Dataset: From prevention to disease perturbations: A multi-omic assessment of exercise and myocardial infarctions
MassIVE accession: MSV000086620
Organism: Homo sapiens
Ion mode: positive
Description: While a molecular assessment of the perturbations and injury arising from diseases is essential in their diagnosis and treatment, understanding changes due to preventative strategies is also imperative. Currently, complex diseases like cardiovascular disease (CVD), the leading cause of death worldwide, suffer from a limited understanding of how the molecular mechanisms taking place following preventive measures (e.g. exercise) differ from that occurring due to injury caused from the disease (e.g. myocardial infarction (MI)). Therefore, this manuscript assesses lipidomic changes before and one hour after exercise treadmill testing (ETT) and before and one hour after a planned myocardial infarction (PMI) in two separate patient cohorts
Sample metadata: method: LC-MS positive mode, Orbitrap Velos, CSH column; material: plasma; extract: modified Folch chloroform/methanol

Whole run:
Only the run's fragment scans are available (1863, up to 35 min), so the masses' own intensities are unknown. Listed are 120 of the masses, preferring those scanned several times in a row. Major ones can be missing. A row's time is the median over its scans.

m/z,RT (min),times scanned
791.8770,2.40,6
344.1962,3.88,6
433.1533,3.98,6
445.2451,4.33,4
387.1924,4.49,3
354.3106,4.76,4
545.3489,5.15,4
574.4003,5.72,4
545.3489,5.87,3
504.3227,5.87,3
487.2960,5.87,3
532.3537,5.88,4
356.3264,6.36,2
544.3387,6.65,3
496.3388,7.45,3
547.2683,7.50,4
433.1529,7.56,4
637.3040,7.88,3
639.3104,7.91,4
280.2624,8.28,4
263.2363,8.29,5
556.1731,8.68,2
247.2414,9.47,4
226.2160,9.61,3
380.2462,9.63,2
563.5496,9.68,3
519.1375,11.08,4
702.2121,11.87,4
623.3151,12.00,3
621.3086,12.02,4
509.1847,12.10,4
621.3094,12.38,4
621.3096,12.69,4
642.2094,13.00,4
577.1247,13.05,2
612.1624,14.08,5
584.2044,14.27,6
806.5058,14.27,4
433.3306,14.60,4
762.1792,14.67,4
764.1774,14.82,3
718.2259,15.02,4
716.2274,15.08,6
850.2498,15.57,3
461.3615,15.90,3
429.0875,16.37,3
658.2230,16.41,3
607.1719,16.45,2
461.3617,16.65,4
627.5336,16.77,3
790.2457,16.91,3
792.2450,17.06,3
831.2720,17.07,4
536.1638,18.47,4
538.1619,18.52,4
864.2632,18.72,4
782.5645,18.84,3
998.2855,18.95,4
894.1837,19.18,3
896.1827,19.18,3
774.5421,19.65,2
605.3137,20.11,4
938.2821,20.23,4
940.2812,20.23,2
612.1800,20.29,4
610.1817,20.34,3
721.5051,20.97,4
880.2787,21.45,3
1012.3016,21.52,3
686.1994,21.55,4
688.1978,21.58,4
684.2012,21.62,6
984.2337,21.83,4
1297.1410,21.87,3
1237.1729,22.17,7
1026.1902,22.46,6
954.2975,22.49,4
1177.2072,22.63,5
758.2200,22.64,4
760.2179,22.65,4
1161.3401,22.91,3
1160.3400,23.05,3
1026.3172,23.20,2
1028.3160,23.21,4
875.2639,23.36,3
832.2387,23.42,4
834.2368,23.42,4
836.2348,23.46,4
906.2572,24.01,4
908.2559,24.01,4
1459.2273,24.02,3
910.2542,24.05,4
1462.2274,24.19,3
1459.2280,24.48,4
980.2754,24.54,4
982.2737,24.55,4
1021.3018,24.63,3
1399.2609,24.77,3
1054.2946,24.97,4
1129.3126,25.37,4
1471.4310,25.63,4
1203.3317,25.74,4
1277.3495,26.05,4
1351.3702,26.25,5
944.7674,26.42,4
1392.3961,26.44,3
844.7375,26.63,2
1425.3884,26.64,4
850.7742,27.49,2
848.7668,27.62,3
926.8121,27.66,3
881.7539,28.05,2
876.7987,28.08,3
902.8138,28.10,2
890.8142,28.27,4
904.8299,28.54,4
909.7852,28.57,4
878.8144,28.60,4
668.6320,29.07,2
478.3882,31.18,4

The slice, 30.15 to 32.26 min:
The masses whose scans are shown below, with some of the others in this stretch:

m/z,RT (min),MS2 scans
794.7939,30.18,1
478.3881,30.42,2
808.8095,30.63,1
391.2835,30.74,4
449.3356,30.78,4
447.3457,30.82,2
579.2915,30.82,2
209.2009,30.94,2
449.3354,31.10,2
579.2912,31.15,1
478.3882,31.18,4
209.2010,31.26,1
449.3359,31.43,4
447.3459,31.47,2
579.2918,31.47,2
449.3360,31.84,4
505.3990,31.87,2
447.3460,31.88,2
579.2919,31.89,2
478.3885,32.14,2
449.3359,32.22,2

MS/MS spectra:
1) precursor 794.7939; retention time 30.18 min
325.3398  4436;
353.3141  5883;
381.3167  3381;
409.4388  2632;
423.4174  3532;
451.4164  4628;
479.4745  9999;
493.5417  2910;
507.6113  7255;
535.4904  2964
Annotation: Ion formula probably C51H104NO4+. Some main peaks are unassigned, so the spectrum may be mixed.

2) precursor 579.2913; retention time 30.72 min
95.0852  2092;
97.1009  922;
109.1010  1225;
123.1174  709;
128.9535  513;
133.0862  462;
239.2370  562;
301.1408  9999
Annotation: Ion formula probably C32H44NaO8+. (p = 0.59).
Annotated peaks: 95.0852: C7H11+; 97.1009: C7H13+; 109.1010: C8H13+; 123.1174: C9H15+; 239.2370: C16H31O+; 301.1408: C16H22NaO4+

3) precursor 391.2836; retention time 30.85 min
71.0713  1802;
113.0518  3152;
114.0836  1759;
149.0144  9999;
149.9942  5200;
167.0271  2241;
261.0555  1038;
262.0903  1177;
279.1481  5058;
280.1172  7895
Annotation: Ion formula probably C24H39O4+. A better scan would help confirm this. Some main peaks are unassigned, so the spectrum may be mixed.

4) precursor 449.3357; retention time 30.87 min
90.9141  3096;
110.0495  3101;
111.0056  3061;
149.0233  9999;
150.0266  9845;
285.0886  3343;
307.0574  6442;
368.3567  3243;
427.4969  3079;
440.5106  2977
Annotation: Ion formula probably C26H45N2O4+. A better scan would help confirm this.

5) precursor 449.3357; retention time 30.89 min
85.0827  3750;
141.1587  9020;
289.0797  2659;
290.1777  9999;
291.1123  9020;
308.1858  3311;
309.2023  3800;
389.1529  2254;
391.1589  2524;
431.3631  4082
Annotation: Ion formula probably C26H45N2O4+. A better scan would help confirm this. Some main peaks are unassigned, so the spectrum may be mixed.

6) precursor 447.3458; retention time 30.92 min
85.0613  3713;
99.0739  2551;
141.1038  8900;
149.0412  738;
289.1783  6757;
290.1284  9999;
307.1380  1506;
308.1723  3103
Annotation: Ion formula probably C28H47O4+. Some main peaks are unassigned, so the spectrum may be mixed.

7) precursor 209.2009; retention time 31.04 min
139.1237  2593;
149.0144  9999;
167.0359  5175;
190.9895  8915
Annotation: Likely siloxane background ion. A better scan would help confirm this. (p = 0.90)

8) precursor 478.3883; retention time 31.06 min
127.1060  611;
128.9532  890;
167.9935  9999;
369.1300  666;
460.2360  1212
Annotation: Ion formula probably C29H52NO4+. A better scan would help confirm this. Some main peaks are unassigned, so the spectrum may be mixed.

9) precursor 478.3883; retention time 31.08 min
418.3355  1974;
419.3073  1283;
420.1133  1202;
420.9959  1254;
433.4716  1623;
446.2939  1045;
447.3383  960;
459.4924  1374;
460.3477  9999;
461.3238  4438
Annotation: Ion formula probably C29H52NO4+. A better scan would help confirm this. Some main peaks are unassigned, so the spectrum may be mixed.

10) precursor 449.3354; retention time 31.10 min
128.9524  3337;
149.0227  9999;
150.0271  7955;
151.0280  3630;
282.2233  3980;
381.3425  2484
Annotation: Ion formula probably C26H45N2O4+. A better scan would help confirm this.

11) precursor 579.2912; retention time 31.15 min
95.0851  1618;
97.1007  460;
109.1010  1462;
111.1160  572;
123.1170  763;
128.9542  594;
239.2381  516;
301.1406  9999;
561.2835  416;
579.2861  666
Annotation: Ion formula probably C32H44NaO8+. (p = 0.59).
Annotated peaks: 95.0851: C7H11+; 97.1007: C7H13+; 109.1010: C8H13+; 111.1160: C8H15+; 123.1170: C9H15+; 301.1406: C16H22NaO4+; 561.2835: C32H42NaO7+; 579.2861: C32H44NaO8+ (precursor)

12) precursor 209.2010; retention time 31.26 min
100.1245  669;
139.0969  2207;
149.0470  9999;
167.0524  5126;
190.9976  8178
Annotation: Likely siloxane background ion. A better scan would help confirm this. (p = 0.92)

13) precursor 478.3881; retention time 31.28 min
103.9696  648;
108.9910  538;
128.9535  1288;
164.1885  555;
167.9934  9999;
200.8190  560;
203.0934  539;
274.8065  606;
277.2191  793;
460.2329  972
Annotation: Ion formula probably C29H52NO4+. A better scan would help confirm this. Some main peaks are unassigned, so the spectrum may be mixed.

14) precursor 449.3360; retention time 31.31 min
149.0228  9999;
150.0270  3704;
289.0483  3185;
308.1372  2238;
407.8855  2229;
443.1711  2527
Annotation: Ion formula probably C26H45N2O4+. A better scan would help confirm this.

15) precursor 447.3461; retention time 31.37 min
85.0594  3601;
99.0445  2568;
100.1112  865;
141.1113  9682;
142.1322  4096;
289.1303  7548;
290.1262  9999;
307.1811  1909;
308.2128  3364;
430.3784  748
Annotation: Ion formula probably C28H47O4+. A better scan would help confirm this. Some main peaks are unassigned, so the spectrum may be mixed.

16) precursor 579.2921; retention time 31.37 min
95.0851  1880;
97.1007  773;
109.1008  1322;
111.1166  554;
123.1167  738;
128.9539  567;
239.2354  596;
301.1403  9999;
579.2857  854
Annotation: Ion formula probably C32H44NaO8+. (p = 0.59).
Annotated peaks: 95.0851: C7H11+; 97.1007: C7H13+; 109.1008: C8H13+; 111.1166: C8H15+; 123.1167: C9H15+; 301.1403: C16H22NaO4+; 579.2857: C32H44NaO8+ (precursor)

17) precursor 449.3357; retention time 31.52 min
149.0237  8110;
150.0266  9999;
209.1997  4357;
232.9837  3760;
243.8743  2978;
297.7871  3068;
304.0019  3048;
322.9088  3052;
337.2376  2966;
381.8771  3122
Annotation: Ion formula probably C26H45N2O4+. A better scan would help confirm this.

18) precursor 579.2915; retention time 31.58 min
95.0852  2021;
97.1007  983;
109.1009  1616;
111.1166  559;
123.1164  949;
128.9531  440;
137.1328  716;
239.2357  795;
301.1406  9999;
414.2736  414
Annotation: Ion formula probably C32H44NaO8+. (p = 0.59).
Annotated peaks: 95.0852: C7H11+; 97.1007: C7H13+; 109.1009: C8H13+; 111.1166: C8H15+; 123.1164: C9H15+; 137.1328: C10H17+; 239.2357: C16H31O+; 301.1406: C16H22NaO4+

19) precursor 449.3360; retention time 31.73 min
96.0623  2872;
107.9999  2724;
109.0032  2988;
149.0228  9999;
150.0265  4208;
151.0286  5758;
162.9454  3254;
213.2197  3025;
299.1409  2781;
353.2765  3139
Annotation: Ion formula probably C26H45N2O4+.

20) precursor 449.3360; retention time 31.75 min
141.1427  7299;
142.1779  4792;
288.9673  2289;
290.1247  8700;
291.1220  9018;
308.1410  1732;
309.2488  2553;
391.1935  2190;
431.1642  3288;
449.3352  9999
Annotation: Ion formula probably C26H45N2O4+. A better scan would help confirm this. Some main peaks are unassigned, so the spectrum may be mixed.

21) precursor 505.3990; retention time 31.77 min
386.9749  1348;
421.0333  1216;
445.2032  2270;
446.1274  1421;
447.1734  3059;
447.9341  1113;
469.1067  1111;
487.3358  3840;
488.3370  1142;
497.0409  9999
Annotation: Ion formula probably C30H53N2O4+. A better scan would help confirm this. Some main peaks are unassigned, so the spectrum may be mixed.

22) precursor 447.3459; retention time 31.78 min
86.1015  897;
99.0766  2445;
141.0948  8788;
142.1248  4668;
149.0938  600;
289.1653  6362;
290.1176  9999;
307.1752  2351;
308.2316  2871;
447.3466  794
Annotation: Ion formula probably C28H47O4+. A better scan would help confirm this. Some main peaks are unassigned, so the spectrum may be mixed.

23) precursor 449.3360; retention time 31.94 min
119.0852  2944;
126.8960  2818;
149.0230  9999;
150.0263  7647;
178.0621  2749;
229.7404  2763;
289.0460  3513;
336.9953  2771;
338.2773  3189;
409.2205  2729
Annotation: Ion formula probably C26H45N2O4+. A better scan would help confirm this.

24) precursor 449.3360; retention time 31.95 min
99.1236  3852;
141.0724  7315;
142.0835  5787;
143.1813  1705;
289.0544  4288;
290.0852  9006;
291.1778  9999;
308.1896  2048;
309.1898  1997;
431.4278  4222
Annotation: Ion formula probably C26H45N2O4+. A better scan would help confirm this. Some main peaks are unassigned, so the spectrum may be mixed.

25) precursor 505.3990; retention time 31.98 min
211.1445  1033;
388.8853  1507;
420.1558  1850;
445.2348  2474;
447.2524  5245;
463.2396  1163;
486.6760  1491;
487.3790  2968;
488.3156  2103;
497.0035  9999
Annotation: Ion formula probably C30H53N2O4+. A better scan would help confirm this. Some main peaks are unassigned, so the spectrum may be mixed.

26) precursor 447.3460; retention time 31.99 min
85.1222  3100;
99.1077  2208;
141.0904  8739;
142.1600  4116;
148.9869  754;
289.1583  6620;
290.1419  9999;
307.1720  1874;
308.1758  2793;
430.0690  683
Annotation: Ion formula probably C28H47O4+. Some main peaks are unassigned, so the spectrum may be mixed.

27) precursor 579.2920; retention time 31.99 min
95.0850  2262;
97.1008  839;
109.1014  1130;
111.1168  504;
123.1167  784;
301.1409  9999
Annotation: Ion formula probably C32H44NaO8+. (p = 0.59).
Annotated peaks: 95.0850: C7H11+; 97.1008: C7H13+; 109.1014: C8H13+; 111.1168: C8H15+; 123.1167: C9H15+; 301.1409: C16H22NaO4+

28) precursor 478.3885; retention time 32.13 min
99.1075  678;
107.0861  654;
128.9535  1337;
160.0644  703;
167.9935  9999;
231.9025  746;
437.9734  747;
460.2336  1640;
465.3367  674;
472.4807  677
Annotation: Ion formula probably C29H52NO4+. A better scan would help confirm this. Some main peaks are unassigned, so the spectrum may be mixed.

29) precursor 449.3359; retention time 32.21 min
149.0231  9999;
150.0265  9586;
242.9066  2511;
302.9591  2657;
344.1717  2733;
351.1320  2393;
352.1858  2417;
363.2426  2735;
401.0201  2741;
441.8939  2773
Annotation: Ion formula probably C26H45N2O4+.

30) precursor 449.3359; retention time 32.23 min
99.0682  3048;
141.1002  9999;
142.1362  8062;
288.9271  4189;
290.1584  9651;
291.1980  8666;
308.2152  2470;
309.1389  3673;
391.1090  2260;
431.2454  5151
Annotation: Ion formula probably C26H45N2O4+. A better scan would help confirm this. Some main peaks are unassigned, so the spectrum may be mixed.

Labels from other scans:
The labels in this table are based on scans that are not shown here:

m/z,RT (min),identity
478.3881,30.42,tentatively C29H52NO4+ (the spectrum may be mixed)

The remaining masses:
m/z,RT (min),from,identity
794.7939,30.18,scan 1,tentatively C51H104NO4+ (the spectrum may be mixed)
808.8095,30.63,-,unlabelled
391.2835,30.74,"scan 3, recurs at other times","tentatively C24H39O4+ (the spectrum may be mixed) (perhaps background, or a peak's tail)"
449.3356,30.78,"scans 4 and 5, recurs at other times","tentatively C26H45N2O4+ (perhaps background, or a peak's tail)"
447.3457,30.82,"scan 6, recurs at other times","tentatively C28H47O4+ (the spectrum may be mixed) (perhaps background, or a peak's tail)"
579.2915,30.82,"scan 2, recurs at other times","tentatively C32H44NaO8+ (perhaps background, or a peak's tail)"
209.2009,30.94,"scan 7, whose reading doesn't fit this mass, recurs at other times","unlabelled (perhaps background, or a peak's tail)"
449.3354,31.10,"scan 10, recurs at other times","tentatively C26H45N2O4+ (perhaps background, or a peak's tail)"
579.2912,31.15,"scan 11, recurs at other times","tentatively C32H44NaO8+ (perhaps background, or a peak's tail)"
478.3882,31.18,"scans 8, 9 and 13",tentatively C29H52NO4+ (the spectrum may be mixed)
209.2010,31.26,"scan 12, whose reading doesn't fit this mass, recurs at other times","unlabelled (perhaps background, or a peak's tail)"
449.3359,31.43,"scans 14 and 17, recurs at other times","tentatively C26H45N2O4+ (perhaps background, or a peak's tail)"
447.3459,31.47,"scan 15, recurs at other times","tentatively C28H47O4+ (the spectrum may be mixed) (perhaps background, or a peak's tail)"
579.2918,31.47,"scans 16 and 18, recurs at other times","tentatively C32H44NaO8+ (perhaps background, or a peak's tail)"
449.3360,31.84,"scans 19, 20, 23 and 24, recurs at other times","tentatively C26H45N2O4+ (perhaps background, or a peak's tail)"
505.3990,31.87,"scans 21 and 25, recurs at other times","tentatively C30H53N2O4+ (the spectrum may be mixed) (perhaps background, or a peak's tail)"
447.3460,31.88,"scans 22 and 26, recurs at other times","tentatively C28H47O4+ (the spectrum may be mixed) (perhaps background, or a peak's tail)"
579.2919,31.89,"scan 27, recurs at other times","tentatively C32H44NaO8+ (perhaps background, or a peak's tail)"
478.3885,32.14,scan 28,tentatively C29H52NO4+ (the spectrum may be mixed)
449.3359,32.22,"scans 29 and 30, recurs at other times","tentatively C26H45N2O4+ (perhaps background, or a peak's tail)"